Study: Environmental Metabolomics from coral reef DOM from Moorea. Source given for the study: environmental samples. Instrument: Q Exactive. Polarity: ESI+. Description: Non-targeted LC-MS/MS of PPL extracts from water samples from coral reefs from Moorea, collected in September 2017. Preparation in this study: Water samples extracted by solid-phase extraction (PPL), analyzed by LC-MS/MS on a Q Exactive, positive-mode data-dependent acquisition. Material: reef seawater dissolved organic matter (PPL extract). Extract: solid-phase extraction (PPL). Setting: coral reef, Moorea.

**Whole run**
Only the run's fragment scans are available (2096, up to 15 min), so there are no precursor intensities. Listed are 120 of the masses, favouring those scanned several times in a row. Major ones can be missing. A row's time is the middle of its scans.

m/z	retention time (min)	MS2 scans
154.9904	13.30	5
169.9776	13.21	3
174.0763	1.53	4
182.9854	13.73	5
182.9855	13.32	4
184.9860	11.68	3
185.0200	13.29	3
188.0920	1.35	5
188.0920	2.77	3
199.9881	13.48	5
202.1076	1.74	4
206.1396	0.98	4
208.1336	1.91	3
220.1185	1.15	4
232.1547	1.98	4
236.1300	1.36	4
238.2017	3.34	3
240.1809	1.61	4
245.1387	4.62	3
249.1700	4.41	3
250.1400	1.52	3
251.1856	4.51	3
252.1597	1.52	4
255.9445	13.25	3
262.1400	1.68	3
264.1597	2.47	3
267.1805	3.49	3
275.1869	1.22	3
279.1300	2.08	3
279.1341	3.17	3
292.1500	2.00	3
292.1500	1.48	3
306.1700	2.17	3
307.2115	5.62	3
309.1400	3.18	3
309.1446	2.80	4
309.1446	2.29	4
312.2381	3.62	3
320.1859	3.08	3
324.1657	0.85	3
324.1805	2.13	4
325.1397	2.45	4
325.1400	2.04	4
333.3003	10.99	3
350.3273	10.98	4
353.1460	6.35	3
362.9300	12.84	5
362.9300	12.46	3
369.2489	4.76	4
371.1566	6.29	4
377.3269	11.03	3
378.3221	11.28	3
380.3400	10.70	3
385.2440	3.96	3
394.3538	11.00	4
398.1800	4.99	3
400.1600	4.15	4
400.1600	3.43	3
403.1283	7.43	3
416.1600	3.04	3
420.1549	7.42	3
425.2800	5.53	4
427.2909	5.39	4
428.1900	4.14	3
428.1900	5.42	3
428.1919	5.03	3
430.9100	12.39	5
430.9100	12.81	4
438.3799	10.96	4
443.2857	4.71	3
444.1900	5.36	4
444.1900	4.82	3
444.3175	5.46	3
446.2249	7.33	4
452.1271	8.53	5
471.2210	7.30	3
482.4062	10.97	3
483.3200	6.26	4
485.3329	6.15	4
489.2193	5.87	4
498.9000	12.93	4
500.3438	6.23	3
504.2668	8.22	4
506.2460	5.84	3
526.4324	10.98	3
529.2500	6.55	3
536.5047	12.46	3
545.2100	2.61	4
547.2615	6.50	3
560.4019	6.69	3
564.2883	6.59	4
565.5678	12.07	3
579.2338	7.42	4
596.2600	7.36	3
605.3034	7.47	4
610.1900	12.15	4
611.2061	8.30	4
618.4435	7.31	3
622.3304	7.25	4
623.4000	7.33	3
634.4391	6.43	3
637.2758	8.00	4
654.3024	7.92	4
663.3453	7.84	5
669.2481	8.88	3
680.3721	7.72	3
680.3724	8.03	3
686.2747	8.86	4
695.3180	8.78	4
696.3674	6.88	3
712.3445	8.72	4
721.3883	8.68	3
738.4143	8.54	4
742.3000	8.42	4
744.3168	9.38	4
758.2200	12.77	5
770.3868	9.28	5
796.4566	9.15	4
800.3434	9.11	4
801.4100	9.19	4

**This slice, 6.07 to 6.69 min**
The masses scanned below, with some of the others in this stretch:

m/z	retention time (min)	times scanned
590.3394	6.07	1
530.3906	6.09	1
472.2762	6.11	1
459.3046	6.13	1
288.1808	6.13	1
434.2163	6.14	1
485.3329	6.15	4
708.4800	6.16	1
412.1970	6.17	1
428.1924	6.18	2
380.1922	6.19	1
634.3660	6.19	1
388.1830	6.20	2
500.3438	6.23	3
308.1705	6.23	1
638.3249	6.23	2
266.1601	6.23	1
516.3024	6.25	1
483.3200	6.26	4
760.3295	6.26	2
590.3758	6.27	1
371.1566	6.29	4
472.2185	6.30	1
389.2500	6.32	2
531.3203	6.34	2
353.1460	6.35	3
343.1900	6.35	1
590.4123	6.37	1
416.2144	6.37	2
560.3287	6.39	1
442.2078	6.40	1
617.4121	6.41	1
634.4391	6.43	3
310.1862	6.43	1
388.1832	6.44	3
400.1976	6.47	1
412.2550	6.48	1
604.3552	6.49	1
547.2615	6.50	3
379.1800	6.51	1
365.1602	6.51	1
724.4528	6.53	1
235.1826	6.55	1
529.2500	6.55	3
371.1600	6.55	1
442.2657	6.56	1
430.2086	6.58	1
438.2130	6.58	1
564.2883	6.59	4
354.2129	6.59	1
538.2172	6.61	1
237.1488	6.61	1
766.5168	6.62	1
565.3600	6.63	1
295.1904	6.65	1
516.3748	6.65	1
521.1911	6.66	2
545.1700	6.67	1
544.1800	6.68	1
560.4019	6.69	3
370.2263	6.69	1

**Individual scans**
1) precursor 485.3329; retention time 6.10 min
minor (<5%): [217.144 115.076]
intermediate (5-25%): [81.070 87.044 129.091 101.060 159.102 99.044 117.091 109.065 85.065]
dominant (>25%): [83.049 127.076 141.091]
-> Ion C23H49O10+, likely [M+H]+ of C23H48O10; structure open. (p = 0.93). Likely class: Organooxygen compounds.
Peaks:
- 217.144 C11H21O4+
- 159.102 C8H15O3+
- 141.091 C8H13O2+
- 129.091 C7H13O2+
- 127.076 C7H11O2+
- 117.091 C6H13O2+
- 115.076 C6H11O2+
- 109.065 C7H9O+
- 101.060 C5H9O2+
- 99.044 C5H7O2+
- 87.044 C4H7O2+
- 85.065 C5H9O+
- 83.049 C5H7O+
- 81.070 C6H9+

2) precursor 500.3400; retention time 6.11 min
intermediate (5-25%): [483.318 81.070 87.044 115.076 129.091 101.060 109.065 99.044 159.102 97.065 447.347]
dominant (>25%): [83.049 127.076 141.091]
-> Low-mass fragments fit 159.102 C8H15O3+, 141.091 C8H13O2+, 129.091 C7H13O2+, 127.076 C7H11O2+, 115.076 C6H11O2+, 109.065 C7H9O+, 101.060 C5H9O2+, 99.044 C5H7O2+, 97.065 C6H9O+, 87.044 C4H7O2+, 83.049 C5H7O+, 81.070 C6H9+.

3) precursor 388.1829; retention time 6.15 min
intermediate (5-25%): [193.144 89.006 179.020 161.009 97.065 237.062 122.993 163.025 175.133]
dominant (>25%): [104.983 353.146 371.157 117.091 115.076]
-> Ion C15H34NO6S2+, likely [M+NH4]+ of C15H30O6S2; structure open. (p = 0.90).
Peaks:
- 371.157 C15H31O6S2+
- 353.146 C15H29O5S2+
- 193.144 C9H21O4+
- 179.020 C6H11O2S2+
- 175.133 C9H19O3+
- 117.091 C6H13O2+
- 115.076 C6H11O2+
- 97.065 C6H9O+
- 89.006 C3H5OS+

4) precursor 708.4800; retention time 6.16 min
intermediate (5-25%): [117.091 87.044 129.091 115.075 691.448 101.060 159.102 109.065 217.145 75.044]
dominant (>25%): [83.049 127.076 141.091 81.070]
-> Low-mass fragments fit 159.102 C8H15O3+, 141.091 C8H13O2+, 129.091 C7H13O2+, 127.076 C7H11O2+, 117.091 C6H13O2+, 115.075 C6H11O2+, 109.065 C7H9O+, 101.060 C5H9O2+, 87.044 C4H7O2+, 83.049 C5H7O+, 81.070 C6H9+, 75.044 C3H7O2+.

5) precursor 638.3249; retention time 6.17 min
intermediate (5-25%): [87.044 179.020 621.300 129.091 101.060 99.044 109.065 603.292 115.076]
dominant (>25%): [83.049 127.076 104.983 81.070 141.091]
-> Mass differences fit NH3 to 621.300. Low-mass fragments fit 141.091 C8H13O2+, 129.091 C7H13O2+, 127.076 C7H11O2+, 115.076 C6H11O2+, 109.065 C7H9O+, 101.060 C5H9O2+, 99.044 C5H7O2+, 87.044 C4H7O2+, 83.049 C5H7O+, 81.070 C6H9+.

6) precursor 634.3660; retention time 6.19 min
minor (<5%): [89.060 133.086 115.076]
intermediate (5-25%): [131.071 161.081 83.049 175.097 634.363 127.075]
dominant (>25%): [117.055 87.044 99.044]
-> Ion C27H56NO15+, likely [M+NH4]+ of C27H52O15; structure open. (p = 0.98). Likely class: Carboxylic acids and derivatives.
Peaks:
- 634.363 C27H56NO15+ precursor
- 175.097 C8H15O4+
- 161.081 C7H13O4+
- 133.086 C6H13O3+
- 131.071 C6H11O3+
- 127.075 C7H11O2+
- 117.055 C5H9O3+
- 99.044 C5H7O2+
- 89.060 C4H9O2+
- 87.044 C4H7O2+
- 83.049 C5H7O+
Candidates for C27H52O15 [M+NH4]+, with the chance of each:
- 0.23 COC(=O)CCOCCOCCOCCOCCOCCOCCOCCOCCOCCOCCOCCC(=O)O
- 0.20 COC(=O)CCOCCOCCOCCOCCOCCOCCOCCOCCOCCOCCOCC(=O)OC
- 0.06 CC(=O)OCCOCCOCCOCCOCCOCCOCCOCCOCCOCCOCCOCCC(=O)O
- 0.51 other

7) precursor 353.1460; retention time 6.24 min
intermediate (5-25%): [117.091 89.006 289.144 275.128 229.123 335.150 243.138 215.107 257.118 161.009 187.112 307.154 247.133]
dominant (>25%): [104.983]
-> Tentative composition C15H29O5S2+. Another ion of the same compound would help confirm this. (p = 0.77).
Peaks:
- 187.112 C13H15O+
- 161.009 C6H9OS2+
- 117.091 C6H13O2+
- 89.006 C3H5OS+

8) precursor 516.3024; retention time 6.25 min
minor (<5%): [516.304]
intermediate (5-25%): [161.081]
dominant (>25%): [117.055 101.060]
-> Ion C22H46NO12+, likely [M+NH4]+ of C22H42O12; structure open. (p = 0.98). Likely class: Carboxylic acids and derivatives.
Peaks:
- 516.304 C22H46NO12+ precursor
- 161.081 C7H13O4+
- 117.055 C5H9O3+
- 101.060 C5H9O2+
Candidates for C22H42O12 [M+NH4]+, with the chance of each:
- 0.06 CCOC(=O)CCOCCOCCOCCOCCOCCOCCOCCOCC(=O)OC
- 0.05 COC(=O)COCCOCCOCCOCCOCCOCCOCCOCCOCC(C)=O (in silico)
- 0.03 COC(=O)CCCOCCOCCOCCOCCOCCOCCOCCOCC(=O)OC (in silico)
- 0.86 other

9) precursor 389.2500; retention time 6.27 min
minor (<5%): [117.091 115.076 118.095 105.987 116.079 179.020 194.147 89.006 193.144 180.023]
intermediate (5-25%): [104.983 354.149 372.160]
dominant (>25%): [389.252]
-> Low-mass fragments fit 117.091 C6H13O2+, 115.076 C6H11O2+.

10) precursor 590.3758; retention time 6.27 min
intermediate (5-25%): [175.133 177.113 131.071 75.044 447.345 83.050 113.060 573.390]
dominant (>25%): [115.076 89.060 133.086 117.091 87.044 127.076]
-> Ion C26H56NO13+, likely [M+NH4]+ of C26H52O13; structure open. (p = 0.95). Likely class: Organooxygen compounds.
Peaks:
- 177.113 C8H17O4+
- 175.133 C9H19O3+
- 133.086 C6H13O3+
- 131.071 C6H11O3+
- 127.076 C7H11O2+
- 117.091 C6H13O2+
- 115.076 C6H11O2+
- 113.060 C6H9O2+
- 89.060 C4H9O2+
- 87.044 C4H7O2+
- 83.050 C5H7O+
- 75.044 C3H7O2+
Candidates for C26H52O13 [M+NH4]+, with the chance of each:
- 0.25 C=COCCOCCOCCOCCOCCOCCOCCOCCOCCOCCOCCOCCO
- 0.04 C=CCOCC(O)COCCOCCOCCOCCOCCOCCOCCOCCOCCOCCO
- 0.71 other

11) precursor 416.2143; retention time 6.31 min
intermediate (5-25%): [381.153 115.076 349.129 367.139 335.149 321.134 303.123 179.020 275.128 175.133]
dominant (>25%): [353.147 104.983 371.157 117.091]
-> Mass differences fit C2H7N to 371.157. Low-mass fragments fit 117.091 C6H13O2+, 115.076 C6H11O2+.

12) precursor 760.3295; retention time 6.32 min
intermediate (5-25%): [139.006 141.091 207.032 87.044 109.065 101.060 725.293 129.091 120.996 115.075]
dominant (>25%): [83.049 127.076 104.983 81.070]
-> Mass differences fit H2O + NH3 to 725.293. Low-mass fragments fit 141.091 C8H13O2+, 129.091 C7H13O2+, 127.076 C7H11O2+, 115.075 C6H11O2+, 109.065 C7H9O+, 101.060 C5H9O2+, 87.044 C4H7O2+, 83.049 C5H7O+, 81.070 C6H9+.

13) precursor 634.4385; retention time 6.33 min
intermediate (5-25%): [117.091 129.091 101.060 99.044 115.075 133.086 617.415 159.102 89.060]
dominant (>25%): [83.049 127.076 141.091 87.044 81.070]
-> Ion C29H64NO13+, likely [M+NH4]+ of C29H60O13; structure open. (p = 0.85).
Peaks:
- 159.102 C8H15O3+
- 141.091 C8H13O2+
- 133.086 C6H13O3+
- 129.091 C7H13O2+
- 127.076 C7H11O2+
- 117.091 C6H13O2+
- 115.075 C6H11O2+
- 101.060 C5H9O2+
- 99.044 C5H7O2+
- 89.060 C4H9O2+
- 87.044 C4H7O2+
- 83.049 C5H7O+
- 81.070 C6H9+

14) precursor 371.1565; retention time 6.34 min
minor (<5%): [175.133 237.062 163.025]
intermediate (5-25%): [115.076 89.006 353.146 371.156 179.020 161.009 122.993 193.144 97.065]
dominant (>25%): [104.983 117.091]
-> Ion C15H31O6S2+, likely [M+H]+ of C15H30O6S2; structure open. (p = 0.71).
Peaks:
- 371.156 C15H31O6S2+ precursor
- 353.146 C15H29O5S2+
- 193.144 C9H21O4+
- 179.020 C6H11O2S2+
- 175.133 C9H19O3+
- 117.091 C6H13O2+
- 115.076 C6H11O2+
- 97.065 C6H9O+
- 89.006 C3H5OS+

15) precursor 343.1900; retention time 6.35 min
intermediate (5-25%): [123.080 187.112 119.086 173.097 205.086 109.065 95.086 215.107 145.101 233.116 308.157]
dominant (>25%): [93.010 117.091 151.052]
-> Tentative composition C21H27O4+. Possibly formed in the source. (p = 0.83).
Peaks:
- 215.107 C14H15O2+
- 205.086 C12H13O3+
- 187.112 C13H15O+
- 173.097 C12H13O+
- 145.101 C11H13+
- 123.080 C8H11O+
- 119.086 C9H11+
- 117.091 C6H13O2+
- 109.065 C7H9O+
- 95.086 C7H11+

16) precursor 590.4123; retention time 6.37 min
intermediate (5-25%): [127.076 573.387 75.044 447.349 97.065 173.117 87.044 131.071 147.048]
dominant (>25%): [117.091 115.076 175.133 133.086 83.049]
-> Ion C27H60NO12+, likely [M+NH4]+ of C27H56O12; structure open. (p = 0.98).
Peaks:
- 573.387 C27H57O12+
- 175.133 C9H19O3+
- 173.117 C9H17O3+
- 133.086 C6H13O3+
- 131.071 C6H11O3+
- 127.076 C7H11O2+
- 117.091 C6H13O2+
- 115.076 C6H11O2+
- 97.065 C6H9O+
- 87.044 C4H7O2+
- 83.049 C5H7O+
- 75.044 C3H7O2+

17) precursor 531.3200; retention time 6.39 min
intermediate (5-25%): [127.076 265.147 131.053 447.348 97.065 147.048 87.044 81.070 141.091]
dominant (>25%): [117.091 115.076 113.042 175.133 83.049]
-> Low-mass fragments fit 141.091 C8H13O2+, 127.076 C7H11O2+, 117.091 C6H13O2+, 115.076 C6H11O2+, 97.065 C6H9O+, 87.044 C4H7O2+, 83.049 C5H7O+, 81.070 C6H9+.

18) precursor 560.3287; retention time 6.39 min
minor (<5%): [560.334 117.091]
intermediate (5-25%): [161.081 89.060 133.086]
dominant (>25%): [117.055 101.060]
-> Ion C24H50NO13+, likely [M+NH4]+ of C24H46O13; structure open. (p = 0.99). Likely class: Carboxylic acids and derivatives.
Peaks:
- 560.334 C24H50NO13+ precursor
- 161.081 C7H13O4+
- 133.086 C6H13O3+
- 117.055 C5H9O3+
- 101.060 C5H9O2+
- 89.060 C4H9O2+
Candidates for C24H46O13 [M+NH4]+, with the chance of each:
- 0.10 CCOC(=O)CCOCCOCCOCCOCCOCCOCCOCCOCCOCC(=O)OC
- 0.04 COC(=O)CCCOCCOCCOCCOCCOCCOCCOCCOCCOCC(=O)OC (in silico)
- 0.03 COC(=O)COCCOCCOCCOCCOCCOCCOCCOCCOCCOCC(C)=O (in silico)
- 0.83 other

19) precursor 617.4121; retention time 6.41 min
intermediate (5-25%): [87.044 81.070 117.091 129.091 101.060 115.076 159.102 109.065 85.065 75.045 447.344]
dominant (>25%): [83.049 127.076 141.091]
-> Comes out with scan 13, and the two masses fit one molecule, C29H60O13, as [M+NH4]+ there and [M+H]+ here. So this ion is probably C29H61O13+.
Peaks:
- 159.102 C8H15O3+
- 141.091 C8H13O2+
- 129.091 C7H13O2+
- 127.076 C7H11O2+
- 117.091 C6H13O2+
- 115.076 C6H11O2+
- 109.065 C7H9O+
- 101.060 C5H9O2+
- 87.044 C4H7O2+
- 85.065 C5H9O+
- 83.049 C5H7O+
- 81.070 C6H9+
- 75.045 C3H7O2+

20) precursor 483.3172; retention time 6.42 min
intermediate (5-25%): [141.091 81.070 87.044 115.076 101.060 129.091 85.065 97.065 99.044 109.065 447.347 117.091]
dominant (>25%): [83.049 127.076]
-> Tentative composition C23H47O10+. (p = 0.54).
Peaks:
- 141.091 C8H13O2+
- 129.091 C7H13O2+
- 127.076 C7H11O2+
- 117.091 C6H13O2+
- 115.076 C6H11O2+
- 109.065 C7H9O+
- 101.060 C5H9O2+
- 99.044 C5H7O2+
- 97.065 C6H9O+
- 87.044 C4H7O2+
- 85.065 C5H9O+
- 83.049 C5H7O+
- 81.070 C6H9+

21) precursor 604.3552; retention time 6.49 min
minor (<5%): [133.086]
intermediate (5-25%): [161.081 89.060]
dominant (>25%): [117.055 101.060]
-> Ion C26H54NO14+, likely [M+NH4]+ of C26H50O14; structure open. (p = 0.95).
Peaks:
- 161.081 C7H13O4+
- 117.055 C5H9O3+
- 101.060 C5H9O2+
- 89.060 C4H9O2+
Candidates for C26H50O14 [M+NH4]+, with the chance of each:
- 0.12 COC(=O)CCOCCOCCOCCOCCOCCOCCOCCOCCOCCOCCC(=O)OC
- 0.09 CCOC(=O)CCOCCOCCOCCOCCOCCOCCOCCOCCOCCOCC(=O)OC
- 0.03 COC(=O)COCCOCCOCCOCCOCCOCCOCCOCCOCCOCCOCC1CO1 (in silico)
- 0.76 other

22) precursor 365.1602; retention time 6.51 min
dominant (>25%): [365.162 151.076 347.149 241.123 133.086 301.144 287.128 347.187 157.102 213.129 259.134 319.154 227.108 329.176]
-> Composition C19H25O7+; not identified further. (p = 1.00).
Peaks:
- 365.162 C19H25O7+ precursor
- 347.149 C19H23O6+
- 319.154 C18H23O5+
- 301.144 C18H21O4+
- 287.128 C17H19O4+
- 259.134 C16H19O3+
- 241.123 C16H17O2+
- 227.108 C15H15O2+
- 157.102 C12H13+
- 151.076 C9H11O2+
- 133.086 C6H13O3+

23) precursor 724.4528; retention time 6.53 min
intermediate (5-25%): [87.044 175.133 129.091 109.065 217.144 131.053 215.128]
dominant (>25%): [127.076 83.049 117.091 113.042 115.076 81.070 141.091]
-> Low-mass fragments fit 141.091 C8H13O2+, 129.091 C7H13O2+, 127.076 C7H11O2+, 117.091 C6H13O2+, 115.076 C6H11O2+, 109.065 C7H9O+, 87.044 C4H7O2+, 83.049 C5H7O+, 81.070 C6H9+.

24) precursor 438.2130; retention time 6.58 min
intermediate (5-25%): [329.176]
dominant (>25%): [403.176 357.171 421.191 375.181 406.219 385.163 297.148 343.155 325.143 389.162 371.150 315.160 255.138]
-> Ion C22H32NO8+, likely [M+NH4]+ of C22H28O8; structure open. (p = 0.94).
Peaks:
- 403.176 C22H27O7+
- 375.181 C21H27O6+
- 371.150 C21H23O6+
- 357.171 C21H25O5+
- 343.155 C20H23O5+
- 329.176 C20H25O4+
- 325.143 C20H21O4+
- 315.160 C19H23O4+
- 297.148 C19H21O3+
- 255.138 C17H19O2+

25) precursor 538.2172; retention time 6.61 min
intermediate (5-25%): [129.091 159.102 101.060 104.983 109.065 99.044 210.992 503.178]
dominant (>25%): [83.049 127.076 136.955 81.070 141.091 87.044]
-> Low-mass fragments fit 159.102 C8H15O3+, 141.091 C8H13O2+, 129.091 C7H13O2+, 127.076 C7H11O2+, 109.065 C7H9O+, 101.060 C5H9O2+, 99.044 C5H7O2+, 87.044 C4H7O2+, 83.049 C5H7O+, 81.070 C6H9+.

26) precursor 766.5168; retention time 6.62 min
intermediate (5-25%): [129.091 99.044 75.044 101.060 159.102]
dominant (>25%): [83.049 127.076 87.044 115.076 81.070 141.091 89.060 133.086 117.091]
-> Low-mass fragments fit 159.102 C8H15O3+, 141.091 C8H13O2+, 133.086 C6H13O3+, 129.091 C7H13O2+, 127.076 C7H11O2+, 117.091 C6H13O2+, 115.076 C6H11O2+, 101.060 C5H9O2+, 99.044 C5H7O2+, 89.060 C4H9O2+, 87.044 C4H7O2+, 83.049 C5H7O+, 81.070 C6H9+, 75.044 C3H7O2+. Possible markers: 133.086 (polyethylene glycol unit), 89.060 (polyethylene glycol unit).

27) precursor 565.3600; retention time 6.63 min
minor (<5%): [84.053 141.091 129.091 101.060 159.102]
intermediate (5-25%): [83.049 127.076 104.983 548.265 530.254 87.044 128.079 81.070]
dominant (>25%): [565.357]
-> Low-mass fragments fit 159.102 C8H15O3+, 141.091 C8H13O2+, 129.091 C7H13O2+, 127.076 C7H11O2+, 101.060 C5H9O2+, 87.044 C4H7O2+, 83.049 C5H7O+, 81.070 C6H9+. Ranked ion formulas (unconfirmed): C29H57O6S2+, score 0.09.

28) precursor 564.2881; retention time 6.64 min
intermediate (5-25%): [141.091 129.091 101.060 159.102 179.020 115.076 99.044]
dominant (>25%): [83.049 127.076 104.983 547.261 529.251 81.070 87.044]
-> Mass differences fit NH3 to 547.261, H2O + NH3 to 529.251. Low-mass fragments fit 159.102 C8H15O3+, 141.091 C8H13O2+, 129.091 C7H13O2+, 127.076 C7H11O2+, 115.076 C6H11O2+, 101.060 C5H9O2+, 99.044 C5H7O2+, 87.044 C4H7O2+, 83.049 C5H7O+, 81.070 C6H9+. Ranked ion formulas (unconfirmed): C30H43N3NaO4S+, score 0.44.

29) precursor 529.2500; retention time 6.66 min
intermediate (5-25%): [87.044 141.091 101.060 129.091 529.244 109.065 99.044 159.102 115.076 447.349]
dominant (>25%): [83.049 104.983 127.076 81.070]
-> Low-mass fragments fit 159.102 C8H15O3+, 141.091 C8H13O2+, 129.091 C7H13O2+, 127.076 C7H11O2+, 115.076 C6H11O2+, 109.065 C7H9O+, 101.060 C5H9O2+, 99.044 C5H7O2+, 87.044 C4H7O2+, 83.049 C5H7O+, 81.070 C6H9+.

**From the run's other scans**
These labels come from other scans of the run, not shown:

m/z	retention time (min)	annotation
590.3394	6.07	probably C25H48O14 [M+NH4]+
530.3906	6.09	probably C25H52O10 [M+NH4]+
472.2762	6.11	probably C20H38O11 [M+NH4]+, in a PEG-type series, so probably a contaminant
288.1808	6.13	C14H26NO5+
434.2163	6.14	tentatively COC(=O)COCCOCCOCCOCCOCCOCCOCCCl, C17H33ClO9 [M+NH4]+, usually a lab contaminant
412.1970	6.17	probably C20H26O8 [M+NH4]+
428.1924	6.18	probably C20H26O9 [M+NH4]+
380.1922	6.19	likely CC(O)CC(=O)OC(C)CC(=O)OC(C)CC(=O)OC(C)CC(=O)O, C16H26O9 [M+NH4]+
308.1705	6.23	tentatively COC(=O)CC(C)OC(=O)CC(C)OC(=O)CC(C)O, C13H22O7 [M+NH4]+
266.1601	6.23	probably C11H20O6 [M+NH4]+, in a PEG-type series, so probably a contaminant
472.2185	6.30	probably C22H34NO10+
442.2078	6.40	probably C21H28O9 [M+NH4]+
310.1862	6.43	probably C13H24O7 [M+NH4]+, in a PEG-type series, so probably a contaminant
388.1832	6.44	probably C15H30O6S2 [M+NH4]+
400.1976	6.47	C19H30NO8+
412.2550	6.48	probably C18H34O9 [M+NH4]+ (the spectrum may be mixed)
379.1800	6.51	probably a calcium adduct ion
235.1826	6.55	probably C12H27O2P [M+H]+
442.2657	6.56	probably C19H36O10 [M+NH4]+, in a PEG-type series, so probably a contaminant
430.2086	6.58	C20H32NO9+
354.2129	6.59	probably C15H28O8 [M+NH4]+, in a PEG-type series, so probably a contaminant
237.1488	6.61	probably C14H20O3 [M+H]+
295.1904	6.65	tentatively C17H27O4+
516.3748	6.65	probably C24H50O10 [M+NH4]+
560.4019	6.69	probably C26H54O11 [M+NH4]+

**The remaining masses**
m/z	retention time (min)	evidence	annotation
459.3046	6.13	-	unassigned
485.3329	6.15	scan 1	probably C23H48O10 [M+H]+
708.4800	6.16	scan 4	unassigned
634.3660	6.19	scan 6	probably C27H52O15 [M+NH4]+
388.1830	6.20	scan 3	probably C15H30O6S2 [M+NH4]+
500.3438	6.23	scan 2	unassigned
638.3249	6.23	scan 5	unassigned
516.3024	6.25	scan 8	probably C22H42O12 [M+NH4]+, in a PEG-type series, so probably a contaminant
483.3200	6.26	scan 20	tentatively C23H47O10+
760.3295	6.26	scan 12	unassigned
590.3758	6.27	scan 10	probably C26H52O13 [M+NH4]+
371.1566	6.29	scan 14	probably C15H30O6S2 [M+H]+
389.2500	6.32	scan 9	unassigned
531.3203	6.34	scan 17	unassigned
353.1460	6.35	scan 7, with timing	probably [M+H-H2O]+ of the molecule that gives 371.1566 (C15H30O6S2)
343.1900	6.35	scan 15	tentatively C21H27O4+
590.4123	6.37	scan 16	probably C27H56O12 [M+NH4]+
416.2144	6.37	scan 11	unassigned
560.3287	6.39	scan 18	probably C24H46O13 [M+NH4]+, in a PEG-type series, so probably a contaminant
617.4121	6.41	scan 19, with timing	probably [M+H]+ of the molecule that gives 634.4391 (C29H60O13)
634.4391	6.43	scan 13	probably C29H60O13 [M+NH4]+
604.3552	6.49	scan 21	probably C26H50O14 [M+NH4]+, in a PEG-type series, so probably a contaminant
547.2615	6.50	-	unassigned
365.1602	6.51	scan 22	C19H25O7+
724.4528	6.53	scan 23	unassigned
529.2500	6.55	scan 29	unassigned
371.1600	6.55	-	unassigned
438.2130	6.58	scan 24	probably C22H28O8 [M+NH4]+
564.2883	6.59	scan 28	unassigned
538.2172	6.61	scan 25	unassigned
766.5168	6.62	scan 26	unassigned
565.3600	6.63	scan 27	unassigned
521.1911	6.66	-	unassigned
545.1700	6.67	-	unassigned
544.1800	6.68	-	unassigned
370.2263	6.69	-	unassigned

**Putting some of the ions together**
- At 6.29 min, 2 masses probably come from one molecule, C15H30O6S2: 371.1566 [M+H]+ and 353.1460 [M+H-H2O]+.
- At 6.43 min, 2 masses probably come from one molecule, C29H60O13: 634.4391 [M+NH4]+ and 617.4121 [M+H]+.